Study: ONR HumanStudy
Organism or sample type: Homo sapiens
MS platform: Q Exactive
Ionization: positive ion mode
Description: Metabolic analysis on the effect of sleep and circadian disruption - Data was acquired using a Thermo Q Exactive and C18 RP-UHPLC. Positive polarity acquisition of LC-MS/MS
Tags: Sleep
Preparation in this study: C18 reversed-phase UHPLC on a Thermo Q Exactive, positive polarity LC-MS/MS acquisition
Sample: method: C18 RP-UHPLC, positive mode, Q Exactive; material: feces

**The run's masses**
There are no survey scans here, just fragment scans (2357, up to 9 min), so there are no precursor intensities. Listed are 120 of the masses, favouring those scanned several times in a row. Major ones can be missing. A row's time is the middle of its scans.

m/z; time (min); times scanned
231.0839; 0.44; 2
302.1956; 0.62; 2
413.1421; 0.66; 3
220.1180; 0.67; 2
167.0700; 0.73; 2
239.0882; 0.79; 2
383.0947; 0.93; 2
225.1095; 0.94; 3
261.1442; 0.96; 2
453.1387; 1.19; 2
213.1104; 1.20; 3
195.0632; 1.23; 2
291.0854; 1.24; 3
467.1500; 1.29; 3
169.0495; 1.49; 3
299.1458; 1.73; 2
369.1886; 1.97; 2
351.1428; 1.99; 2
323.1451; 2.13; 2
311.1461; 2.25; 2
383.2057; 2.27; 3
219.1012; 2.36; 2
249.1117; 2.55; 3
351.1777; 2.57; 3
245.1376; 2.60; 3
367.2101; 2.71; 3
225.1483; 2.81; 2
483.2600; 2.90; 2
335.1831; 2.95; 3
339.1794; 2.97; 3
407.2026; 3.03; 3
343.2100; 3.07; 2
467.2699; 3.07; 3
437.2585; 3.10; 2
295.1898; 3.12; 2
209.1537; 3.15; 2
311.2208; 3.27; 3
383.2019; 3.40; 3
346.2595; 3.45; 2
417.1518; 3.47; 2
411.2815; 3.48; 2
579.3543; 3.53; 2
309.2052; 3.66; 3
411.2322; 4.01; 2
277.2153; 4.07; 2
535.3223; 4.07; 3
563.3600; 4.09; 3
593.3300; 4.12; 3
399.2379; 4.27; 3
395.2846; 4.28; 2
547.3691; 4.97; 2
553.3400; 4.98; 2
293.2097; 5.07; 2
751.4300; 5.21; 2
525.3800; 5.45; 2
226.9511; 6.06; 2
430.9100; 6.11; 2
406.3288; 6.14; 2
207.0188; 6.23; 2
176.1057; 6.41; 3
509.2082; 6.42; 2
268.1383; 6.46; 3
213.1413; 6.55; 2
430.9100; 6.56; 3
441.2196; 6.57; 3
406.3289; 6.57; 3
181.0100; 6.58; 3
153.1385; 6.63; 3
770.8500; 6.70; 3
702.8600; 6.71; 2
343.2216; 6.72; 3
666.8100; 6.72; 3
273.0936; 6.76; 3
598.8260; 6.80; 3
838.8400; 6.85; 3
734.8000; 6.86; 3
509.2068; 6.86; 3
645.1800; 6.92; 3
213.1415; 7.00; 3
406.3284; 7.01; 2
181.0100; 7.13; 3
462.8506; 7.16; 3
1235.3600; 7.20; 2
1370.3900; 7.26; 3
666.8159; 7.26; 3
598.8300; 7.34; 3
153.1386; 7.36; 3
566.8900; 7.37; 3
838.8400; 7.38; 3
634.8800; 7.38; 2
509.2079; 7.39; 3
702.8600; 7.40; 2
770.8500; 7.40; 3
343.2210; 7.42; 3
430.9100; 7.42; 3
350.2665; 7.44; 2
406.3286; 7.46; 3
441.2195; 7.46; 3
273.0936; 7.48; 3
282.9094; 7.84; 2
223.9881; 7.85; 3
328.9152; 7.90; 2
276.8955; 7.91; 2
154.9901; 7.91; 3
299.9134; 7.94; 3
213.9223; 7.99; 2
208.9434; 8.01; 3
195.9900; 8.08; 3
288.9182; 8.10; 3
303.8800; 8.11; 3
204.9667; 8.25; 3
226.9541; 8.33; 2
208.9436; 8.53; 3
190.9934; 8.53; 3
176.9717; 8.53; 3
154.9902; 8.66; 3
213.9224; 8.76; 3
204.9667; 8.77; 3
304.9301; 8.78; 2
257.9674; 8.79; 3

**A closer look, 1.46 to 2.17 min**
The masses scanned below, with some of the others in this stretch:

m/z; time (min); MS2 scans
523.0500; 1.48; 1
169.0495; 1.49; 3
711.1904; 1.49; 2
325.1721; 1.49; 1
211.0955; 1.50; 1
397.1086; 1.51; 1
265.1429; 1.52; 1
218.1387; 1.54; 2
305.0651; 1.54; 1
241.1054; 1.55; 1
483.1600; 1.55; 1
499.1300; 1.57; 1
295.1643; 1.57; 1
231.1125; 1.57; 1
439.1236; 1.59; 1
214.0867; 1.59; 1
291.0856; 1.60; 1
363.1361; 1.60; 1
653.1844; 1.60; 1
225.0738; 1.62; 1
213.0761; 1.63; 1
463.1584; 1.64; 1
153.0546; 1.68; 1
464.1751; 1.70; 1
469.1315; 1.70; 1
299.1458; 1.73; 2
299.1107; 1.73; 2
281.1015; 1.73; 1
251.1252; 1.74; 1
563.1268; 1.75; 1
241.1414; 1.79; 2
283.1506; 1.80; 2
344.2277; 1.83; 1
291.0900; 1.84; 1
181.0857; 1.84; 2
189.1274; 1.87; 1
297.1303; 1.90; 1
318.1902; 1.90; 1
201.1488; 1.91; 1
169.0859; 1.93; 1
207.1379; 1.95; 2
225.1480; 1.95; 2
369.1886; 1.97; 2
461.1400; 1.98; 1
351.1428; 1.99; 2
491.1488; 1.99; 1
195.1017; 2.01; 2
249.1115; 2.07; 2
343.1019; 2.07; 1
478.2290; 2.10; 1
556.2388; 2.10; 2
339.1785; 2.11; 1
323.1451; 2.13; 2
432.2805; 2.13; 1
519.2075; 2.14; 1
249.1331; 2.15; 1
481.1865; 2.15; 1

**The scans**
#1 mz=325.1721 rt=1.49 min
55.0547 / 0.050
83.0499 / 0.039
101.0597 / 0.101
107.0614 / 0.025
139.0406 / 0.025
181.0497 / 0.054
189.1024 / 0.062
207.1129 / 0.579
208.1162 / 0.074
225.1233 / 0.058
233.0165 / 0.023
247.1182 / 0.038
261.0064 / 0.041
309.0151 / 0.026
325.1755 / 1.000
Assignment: By mass alone: 83.0499 C5H7O+, 55.0547 C4H7+.

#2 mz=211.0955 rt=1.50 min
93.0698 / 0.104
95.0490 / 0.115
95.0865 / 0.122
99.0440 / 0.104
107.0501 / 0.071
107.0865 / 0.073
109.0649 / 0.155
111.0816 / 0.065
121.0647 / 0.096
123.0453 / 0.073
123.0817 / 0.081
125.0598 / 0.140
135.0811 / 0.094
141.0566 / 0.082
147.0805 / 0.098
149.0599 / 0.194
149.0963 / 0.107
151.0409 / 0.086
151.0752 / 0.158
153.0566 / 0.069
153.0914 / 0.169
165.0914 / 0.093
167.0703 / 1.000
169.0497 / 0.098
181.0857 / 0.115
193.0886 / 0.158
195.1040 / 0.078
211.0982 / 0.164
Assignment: Neutral losses: CH2O to 181.0857, C2H4O2 to 151.0752. Composition C11H15O4+; not identified further. A better scan would help confirm this. Confidence 0.91.

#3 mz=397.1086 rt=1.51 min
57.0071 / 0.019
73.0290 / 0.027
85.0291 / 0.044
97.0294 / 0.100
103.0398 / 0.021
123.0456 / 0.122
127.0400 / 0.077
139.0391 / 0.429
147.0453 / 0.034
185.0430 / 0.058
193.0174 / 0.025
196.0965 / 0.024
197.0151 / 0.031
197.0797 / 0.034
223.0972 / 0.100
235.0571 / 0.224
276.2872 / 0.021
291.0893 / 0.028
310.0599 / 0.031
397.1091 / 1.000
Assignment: Neutral losses: C6H10O5 to 235.0571. By mass alone: 97.0294 C5H5O2+, 85.0291 C4H5O2+, 73.0290 C3H5O2+.

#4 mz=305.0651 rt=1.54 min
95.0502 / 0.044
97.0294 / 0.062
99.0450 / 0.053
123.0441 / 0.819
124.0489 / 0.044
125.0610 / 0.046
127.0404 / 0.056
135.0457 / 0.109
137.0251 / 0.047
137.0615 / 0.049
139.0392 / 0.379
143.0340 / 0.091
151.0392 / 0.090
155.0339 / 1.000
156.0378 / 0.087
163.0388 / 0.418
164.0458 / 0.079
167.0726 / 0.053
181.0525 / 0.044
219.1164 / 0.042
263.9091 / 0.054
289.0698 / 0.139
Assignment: By mass alone: 99.0450 C5H7O2+, 97.0294 C5H5O2+. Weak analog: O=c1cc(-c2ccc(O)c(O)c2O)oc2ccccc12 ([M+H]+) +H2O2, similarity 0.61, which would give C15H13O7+.

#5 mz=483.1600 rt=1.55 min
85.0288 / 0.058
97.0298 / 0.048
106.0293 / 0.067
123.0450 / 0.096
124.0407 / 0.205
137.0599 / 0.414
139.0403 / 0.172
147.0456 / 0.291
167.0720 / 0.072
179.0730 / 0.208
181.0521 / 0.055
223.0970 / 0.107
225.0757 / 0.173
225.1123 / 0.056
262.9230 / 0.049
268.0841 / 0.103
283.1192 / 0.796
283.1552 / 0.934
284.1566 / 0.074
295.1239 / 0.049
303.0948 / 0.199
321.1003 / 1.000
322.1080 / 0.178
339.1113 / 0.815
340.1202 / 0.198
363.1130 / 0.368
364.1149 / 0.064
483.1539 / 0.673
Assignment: Neutral losses: C6H12O6 to 303.0948. By mass alone: 123.0450 C7H7O2+, 85.0288 C4H5O2+.

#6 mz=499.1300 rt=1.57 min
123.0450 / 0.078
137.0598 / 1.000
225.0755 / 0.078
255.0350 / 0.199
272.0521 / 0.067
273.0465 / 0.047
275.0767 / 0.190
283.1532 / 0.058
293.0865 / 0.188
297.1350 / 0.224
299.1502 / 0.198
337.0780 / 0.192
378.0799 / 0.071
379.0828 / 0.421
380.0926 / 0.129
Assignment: Neutral losses: C6H10O5 to 337.0780. By mass alone: 123.0450 C7H7O2+. Ranked ion formulas (unconfirmed): C22H27O11S+, score 0.09.

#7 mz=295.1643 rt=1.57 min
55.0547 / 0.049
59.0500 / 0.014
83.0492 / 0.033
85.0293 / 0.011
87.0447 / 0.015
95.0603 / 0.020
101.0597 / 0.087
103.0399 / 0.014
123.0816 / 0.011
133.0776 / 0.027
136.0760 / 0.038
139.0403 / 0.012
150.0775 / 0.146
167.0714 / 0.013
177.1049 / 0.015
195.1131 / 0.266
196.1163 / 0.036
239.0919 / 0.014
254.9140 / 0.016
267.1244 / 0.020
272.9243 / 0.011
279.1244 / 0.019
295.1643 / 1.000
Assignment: Composition C15H23N2O4+; not identified further. Confidence 1.00.

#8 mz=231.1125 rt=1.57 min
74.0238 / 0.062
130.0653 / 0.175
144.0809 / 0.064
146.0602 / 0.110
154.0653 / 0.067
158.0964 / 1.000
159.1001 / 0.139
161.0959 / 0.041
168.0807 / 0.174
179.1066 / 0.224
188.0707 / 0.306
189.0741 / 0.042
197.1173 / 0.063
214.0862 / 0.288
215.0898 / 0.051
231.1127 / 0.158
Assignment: Level 3: C13H14N2O2 | [M+H]+ | Tetrahydroharman-3-carboxylic acid or isomer | CC1NC(C(=O)O)Cc2c1[nH]c1ccccc21

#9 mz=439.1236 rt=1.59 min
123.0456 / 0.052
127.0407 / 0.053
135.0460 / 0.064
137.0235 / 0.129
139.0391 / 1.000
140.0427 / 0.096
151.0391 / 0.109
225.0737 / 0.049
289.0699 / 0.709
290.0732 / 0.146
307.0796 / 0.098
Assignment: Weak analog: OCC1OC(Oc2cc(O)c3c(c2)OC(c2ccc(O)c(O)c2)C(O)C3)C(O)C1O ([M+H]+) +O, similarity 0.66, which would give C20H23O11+.

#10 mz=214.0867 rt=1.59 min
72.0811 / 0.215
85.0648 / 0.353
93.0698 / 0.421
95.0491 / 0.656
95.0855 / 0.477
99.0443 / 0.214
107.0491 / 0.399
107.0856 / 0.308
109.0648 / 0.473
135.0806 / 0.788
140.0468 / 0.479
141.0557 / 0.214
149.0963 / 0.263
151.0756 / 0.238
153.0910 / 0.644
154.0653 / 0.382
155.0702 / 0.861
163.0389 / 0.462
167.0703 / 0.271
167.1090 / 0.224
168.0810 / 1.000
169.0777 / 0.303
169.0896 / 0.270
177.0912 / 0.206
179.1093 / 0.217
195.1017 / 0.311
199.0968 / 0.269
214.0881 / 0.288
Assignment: Elutes with scan 8, and together they fit one molecule, C13H14N2O2, as [M+H]+ there and [M+H-NH3]+ here. The ion is then C13H12NO2+.

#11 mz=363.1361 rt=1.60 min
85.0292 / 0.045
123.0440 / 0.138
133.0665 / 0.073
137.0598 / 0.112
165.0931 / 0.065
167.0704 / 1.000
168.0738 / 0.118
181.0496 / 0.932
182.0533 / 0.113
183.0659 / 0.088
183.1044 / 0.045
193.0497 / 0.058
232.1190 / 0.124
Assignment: Best ion formula, uncertain: C18H20FN2O5+. Confidence 0.51.

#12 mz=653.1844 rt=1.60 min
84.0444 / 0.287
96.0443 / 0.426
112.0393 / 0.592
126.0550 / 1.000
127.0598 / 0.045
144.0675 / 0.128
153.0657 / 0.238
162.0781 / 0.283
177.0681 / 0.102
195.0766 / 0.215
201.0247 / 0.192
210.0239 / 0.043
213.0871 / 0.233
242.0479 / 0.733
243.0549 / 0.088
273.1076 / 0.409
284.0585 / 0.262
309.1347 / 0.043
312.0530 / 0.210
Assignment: By mass alone: 112.0393 C5H6NO2+, 84.0444 C4H6NO+.

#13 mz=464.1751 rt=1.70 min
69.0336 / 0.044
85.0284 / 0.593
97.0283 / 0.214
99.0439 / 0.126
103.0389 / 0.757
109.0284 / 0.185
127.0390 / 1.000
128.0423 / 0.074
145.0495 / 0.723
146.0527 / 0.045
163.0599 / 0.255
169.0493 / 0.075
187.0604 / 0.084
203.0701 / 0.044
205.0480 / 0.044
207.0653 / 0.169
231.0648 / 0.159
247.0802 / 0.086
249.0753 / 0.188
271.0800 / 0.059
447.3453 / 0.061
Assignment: Fragments: 127.0390 C6H7O3+, 103.0389 C4H7O3+. [M+NH4]+ of C19H26O12; a weak lead is COc1cc(OC2OC(COC(=O)CC(C)(O)CC(=O)O)C(O)C(O)C2O)ccc1O or something close to it. Confidence 0.51.
Chance of each structure for C19H26O12 [M+NH4]+: 28% COc1cc(OC2OC(COC(=O)CC(C)(O)CC(=O)O)C(O)C(O)C2O)ccc1O | 72% none of these

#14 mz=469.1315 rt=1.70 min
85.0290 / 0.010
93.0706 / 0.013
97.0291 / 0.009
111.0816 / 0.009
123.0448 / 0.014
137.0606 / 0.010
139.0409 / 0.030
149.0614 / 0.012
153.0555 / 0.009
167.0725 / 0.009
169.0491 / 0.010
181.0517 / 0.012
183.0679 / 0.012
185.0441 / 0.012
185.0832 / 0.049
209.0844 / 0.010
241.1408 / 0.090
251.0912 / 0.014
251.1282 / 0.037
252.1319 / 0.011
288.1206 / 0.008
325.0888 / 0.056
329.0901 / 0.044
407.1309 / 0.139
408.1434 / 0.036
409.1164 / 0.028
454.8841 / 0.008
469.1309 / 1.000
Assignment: Comes out with scan 13, and the two masses fit one molecule, C19H26O12, as [M+NH4]+ there and [M+Na]+ here. That would make the ion C19H26NaO12+.
Chance of each structure for C19H26O12 [M+Na]+: 53% COc1cc(OC2OC(COC(=O)CC(C)(O)CC(=O)O)C(O)C(O)C2O)ccc1O | 47% none of these

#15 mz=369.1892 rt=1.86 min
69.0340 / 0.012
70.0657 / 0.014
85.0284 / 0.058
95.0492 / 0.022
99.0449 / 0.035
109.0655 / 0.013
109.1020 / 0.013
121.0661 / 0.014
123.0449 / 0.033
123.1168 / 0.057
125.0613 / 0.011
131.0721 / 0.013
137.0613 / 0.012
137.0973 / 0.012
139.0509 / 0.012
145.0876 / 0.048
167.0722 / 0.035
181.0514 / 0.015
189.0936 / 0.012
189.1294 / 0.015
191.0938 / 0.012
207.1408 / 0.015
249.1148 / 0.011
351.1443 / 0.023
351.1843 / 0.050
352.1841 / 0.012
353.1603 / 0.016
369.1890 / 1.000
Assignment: By mass alone: 123.1168 C9H15+, 123.0449 C7H7O2+, 99.0449 C5H7O2+, 85.0284 C4H5O2+, 70.0657 C4H8N+.

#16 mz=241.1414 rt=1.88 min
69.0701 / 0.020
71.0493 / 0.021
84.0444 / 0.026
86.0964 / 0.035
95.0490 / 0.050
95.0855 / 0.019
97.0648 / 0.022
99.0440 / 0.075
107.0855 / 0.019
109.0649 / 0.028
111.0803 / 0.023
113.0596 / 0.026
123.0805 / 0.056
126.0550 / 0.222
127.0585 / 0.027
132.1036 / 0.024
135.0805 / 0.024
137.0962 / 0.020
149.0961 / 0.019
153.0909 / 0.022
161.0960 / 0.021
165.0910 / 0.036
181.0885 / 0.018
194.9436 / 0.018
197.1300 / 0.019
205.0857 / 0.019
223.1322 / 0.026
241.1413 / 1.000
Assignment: Neutral losses: H2O to 223.1322. By mass alone: 107.0855 C8H11+, 95.0855 C7H11+, 86.0964 C5H12N+, 69.0701 C5H9+.

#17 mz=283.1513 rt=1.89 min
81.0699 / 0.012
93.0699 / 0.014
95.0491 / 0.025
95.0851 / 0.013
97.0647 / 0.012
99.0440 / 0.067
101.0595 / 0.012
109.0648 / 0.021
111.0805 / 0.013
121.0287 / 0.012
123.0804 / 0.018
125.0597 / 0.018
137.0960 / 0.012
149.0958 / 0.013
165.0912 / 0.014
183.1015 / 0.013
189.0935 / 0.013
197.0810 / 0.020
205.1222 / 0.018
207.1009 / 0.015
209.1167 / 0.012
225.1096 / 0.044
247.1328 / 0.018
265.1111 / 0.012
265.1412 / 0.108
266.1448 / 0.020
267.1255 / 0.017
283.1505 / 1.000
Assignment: Neutral losses: H2O to 265.1412. By mass alone: 93.0699 C7H9+, 81.0699 C6H9+. Ranked ion formulas (unconfirmed): C13H24NaO5+, score 0.36.

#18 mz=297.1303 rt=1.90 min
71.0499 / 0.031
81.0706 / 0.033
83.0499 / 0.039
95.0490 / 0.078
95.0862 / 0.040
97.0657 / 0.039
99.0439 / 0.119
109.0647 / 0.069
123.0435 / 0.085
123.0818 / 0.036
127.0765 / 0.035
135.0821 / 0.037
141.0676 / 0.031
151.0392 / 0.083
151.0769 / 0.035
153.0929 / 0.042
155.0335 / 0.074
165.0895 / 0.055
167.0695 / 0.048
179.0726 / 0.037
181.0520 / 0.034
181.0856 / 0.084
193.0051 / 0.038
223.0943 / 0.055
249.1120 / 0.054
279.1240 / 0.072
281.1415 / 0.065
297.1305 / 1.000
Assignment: Composition C13H22NaO6+; not identified further. Another ion of the same compound would help confirm this. Confidence 0.97.

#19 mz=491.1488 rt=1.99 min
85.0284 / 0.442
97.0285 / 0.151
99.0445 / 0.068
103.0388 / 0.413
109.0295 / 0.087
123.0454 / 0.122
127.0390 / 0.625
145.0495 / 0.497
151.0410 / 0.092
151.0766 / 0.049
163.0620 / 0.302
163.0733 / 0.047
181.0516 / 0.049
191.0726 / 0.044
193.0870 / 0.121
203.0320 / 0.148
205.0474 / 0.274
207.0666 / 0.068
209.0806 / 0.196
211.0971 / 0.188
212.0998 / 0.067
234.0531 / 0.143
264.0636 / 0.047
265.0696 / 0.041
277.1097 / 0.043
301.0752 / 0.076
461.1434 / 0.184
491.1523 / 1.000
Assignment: By mass alone: 109.0295 C6H5O2+, 103.0388 C4H7O3+, 85.0284 C4H5O2+.

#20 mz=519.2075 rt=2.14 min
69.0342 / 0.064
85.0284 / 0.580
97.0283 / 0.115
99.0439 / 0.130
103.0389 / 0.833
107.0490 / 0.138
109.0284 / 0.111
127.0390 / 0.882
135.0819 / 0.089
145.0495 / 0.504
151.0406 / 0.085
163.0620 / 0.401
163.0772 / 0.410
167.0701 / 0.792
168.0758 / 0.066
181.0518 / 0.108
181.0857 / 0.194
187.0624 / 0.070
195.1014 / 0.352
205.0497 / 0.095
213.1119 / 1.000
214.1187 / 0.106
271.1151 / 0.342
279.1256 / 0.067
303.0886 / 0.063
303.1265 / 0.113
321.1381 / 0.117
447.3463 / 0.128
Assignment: Ion C23H35O13+, likely [M+H]+ of C23H34O13; structure open. Confidence 0.94.

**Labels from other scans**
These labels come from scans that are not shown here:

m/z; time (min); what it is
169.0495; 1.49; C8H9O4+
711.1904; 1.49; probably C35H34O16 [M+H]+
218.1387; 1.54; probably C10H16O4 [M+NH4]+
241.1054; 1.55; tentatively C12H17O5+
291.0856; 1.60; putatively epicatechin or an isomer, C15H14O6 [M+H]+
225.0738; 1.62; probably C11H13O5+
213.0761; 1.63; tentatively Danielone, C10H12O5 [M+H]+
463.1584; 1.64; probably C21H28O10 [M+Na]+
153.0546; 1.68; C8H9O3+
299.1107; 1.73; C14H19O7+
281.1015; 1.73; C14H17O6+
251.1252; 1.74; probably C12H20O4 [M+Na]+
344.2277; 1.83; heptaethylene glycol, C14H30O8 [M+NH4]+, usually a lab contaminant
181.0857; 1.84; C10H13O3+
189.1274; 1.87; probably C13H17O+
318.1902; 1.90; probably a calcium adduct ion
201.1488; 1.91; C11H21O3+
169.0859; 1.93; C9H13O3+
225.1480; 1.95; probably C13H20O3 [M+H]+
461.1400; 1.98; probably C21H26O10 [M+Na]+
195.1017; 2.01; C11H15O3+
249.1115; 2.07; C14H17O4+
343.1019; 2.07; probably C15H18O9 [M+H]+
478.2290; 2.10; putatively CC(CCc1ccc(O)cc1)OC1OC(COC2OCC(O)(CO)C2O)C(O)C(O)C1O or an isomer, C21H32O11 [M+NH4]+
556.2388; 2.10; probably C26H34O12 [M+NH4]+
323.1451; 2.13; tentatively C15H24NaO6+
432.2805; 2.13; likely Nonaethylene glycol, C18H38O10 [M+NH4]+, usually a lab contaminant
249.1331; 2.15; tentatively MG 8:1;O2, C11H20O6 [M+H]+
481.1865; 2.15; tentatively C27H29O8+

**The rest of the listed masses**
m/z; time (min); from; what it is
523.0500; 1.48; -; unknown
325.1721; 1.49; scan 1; unknown
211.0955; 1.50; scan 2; probably C11H15O4+
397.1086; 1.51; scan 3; unknown
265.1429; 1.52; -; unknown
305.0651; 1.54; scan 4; unknown
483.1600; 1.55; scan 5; unknown
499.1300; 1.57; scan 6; unknown
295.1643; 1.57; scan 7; C15H23N2O4+
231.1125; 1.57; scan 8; tentatively Tetrahydroharman-3-carboxylic acid or an isomer, C13H14N2O2 [M+H]+
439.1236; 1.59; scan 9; unknown
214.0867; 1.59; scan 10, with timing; probably [M+H-NH3]+ of the molecule that gives 231.1125 (tentatively Tetrahydroharman-3-carboxylic acid or an isomer)
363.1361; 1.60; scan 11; tentatively C18H20FN2O5+
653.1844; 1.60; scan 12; unknown
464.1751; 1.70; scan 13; tentatively COc1cc(OC2OC(COC(=O)CC(C)(O)CC(=O)O)C(O)C(O)C2O)ccc1O or an isomer, C19H26O12 [M+NH4]+
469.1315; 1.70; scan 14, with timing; probably [M+Na]+ of the molecule that gives 464.1751 (C19H26O12)
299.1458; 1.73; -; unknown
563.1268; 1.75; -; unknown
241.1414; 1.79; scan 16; unknown
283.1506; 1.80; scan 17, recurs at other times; unknown (perhaps background, or a peak's tail)
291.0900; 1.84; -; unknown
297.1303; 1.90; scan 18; probably C13H22NaO6+
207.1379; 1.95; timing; probably [M+H-H2O]+ of the molecule that gives 225.1480 (C13H20O3)
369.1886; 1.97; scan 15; unknown
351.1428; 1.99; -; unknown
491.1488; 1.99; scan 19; unknown
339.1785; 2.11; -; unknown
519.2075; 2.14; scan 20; probably C23H34O13 [M+H]+

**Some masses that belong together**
- At 1.57 min, 2 masses probably come from one molecule, tentatively Tetrahydroharman-3-carboxylic acid or an isomer (C13H14N2O2): 231.1125 [M+H]+ and 214.0867 [M+H-NH3]+.
- At 1.70 min, 2 masses probably come from one molecule, tentatively COc1cc(OC2OC(COC(=O)CC(C)(O)CC(=O)O)C(O)C(O)C2O)ccc1O or an isomer (C19H26O12): 464.1751 [M+NH4]+ and 469.1315 [M+Na]+.
- At 1.95 min, 2 masses probably come from one molecule, C13H20O3: 225.1480 [M+H]+ and 207.1379 [M+H-H2O]+.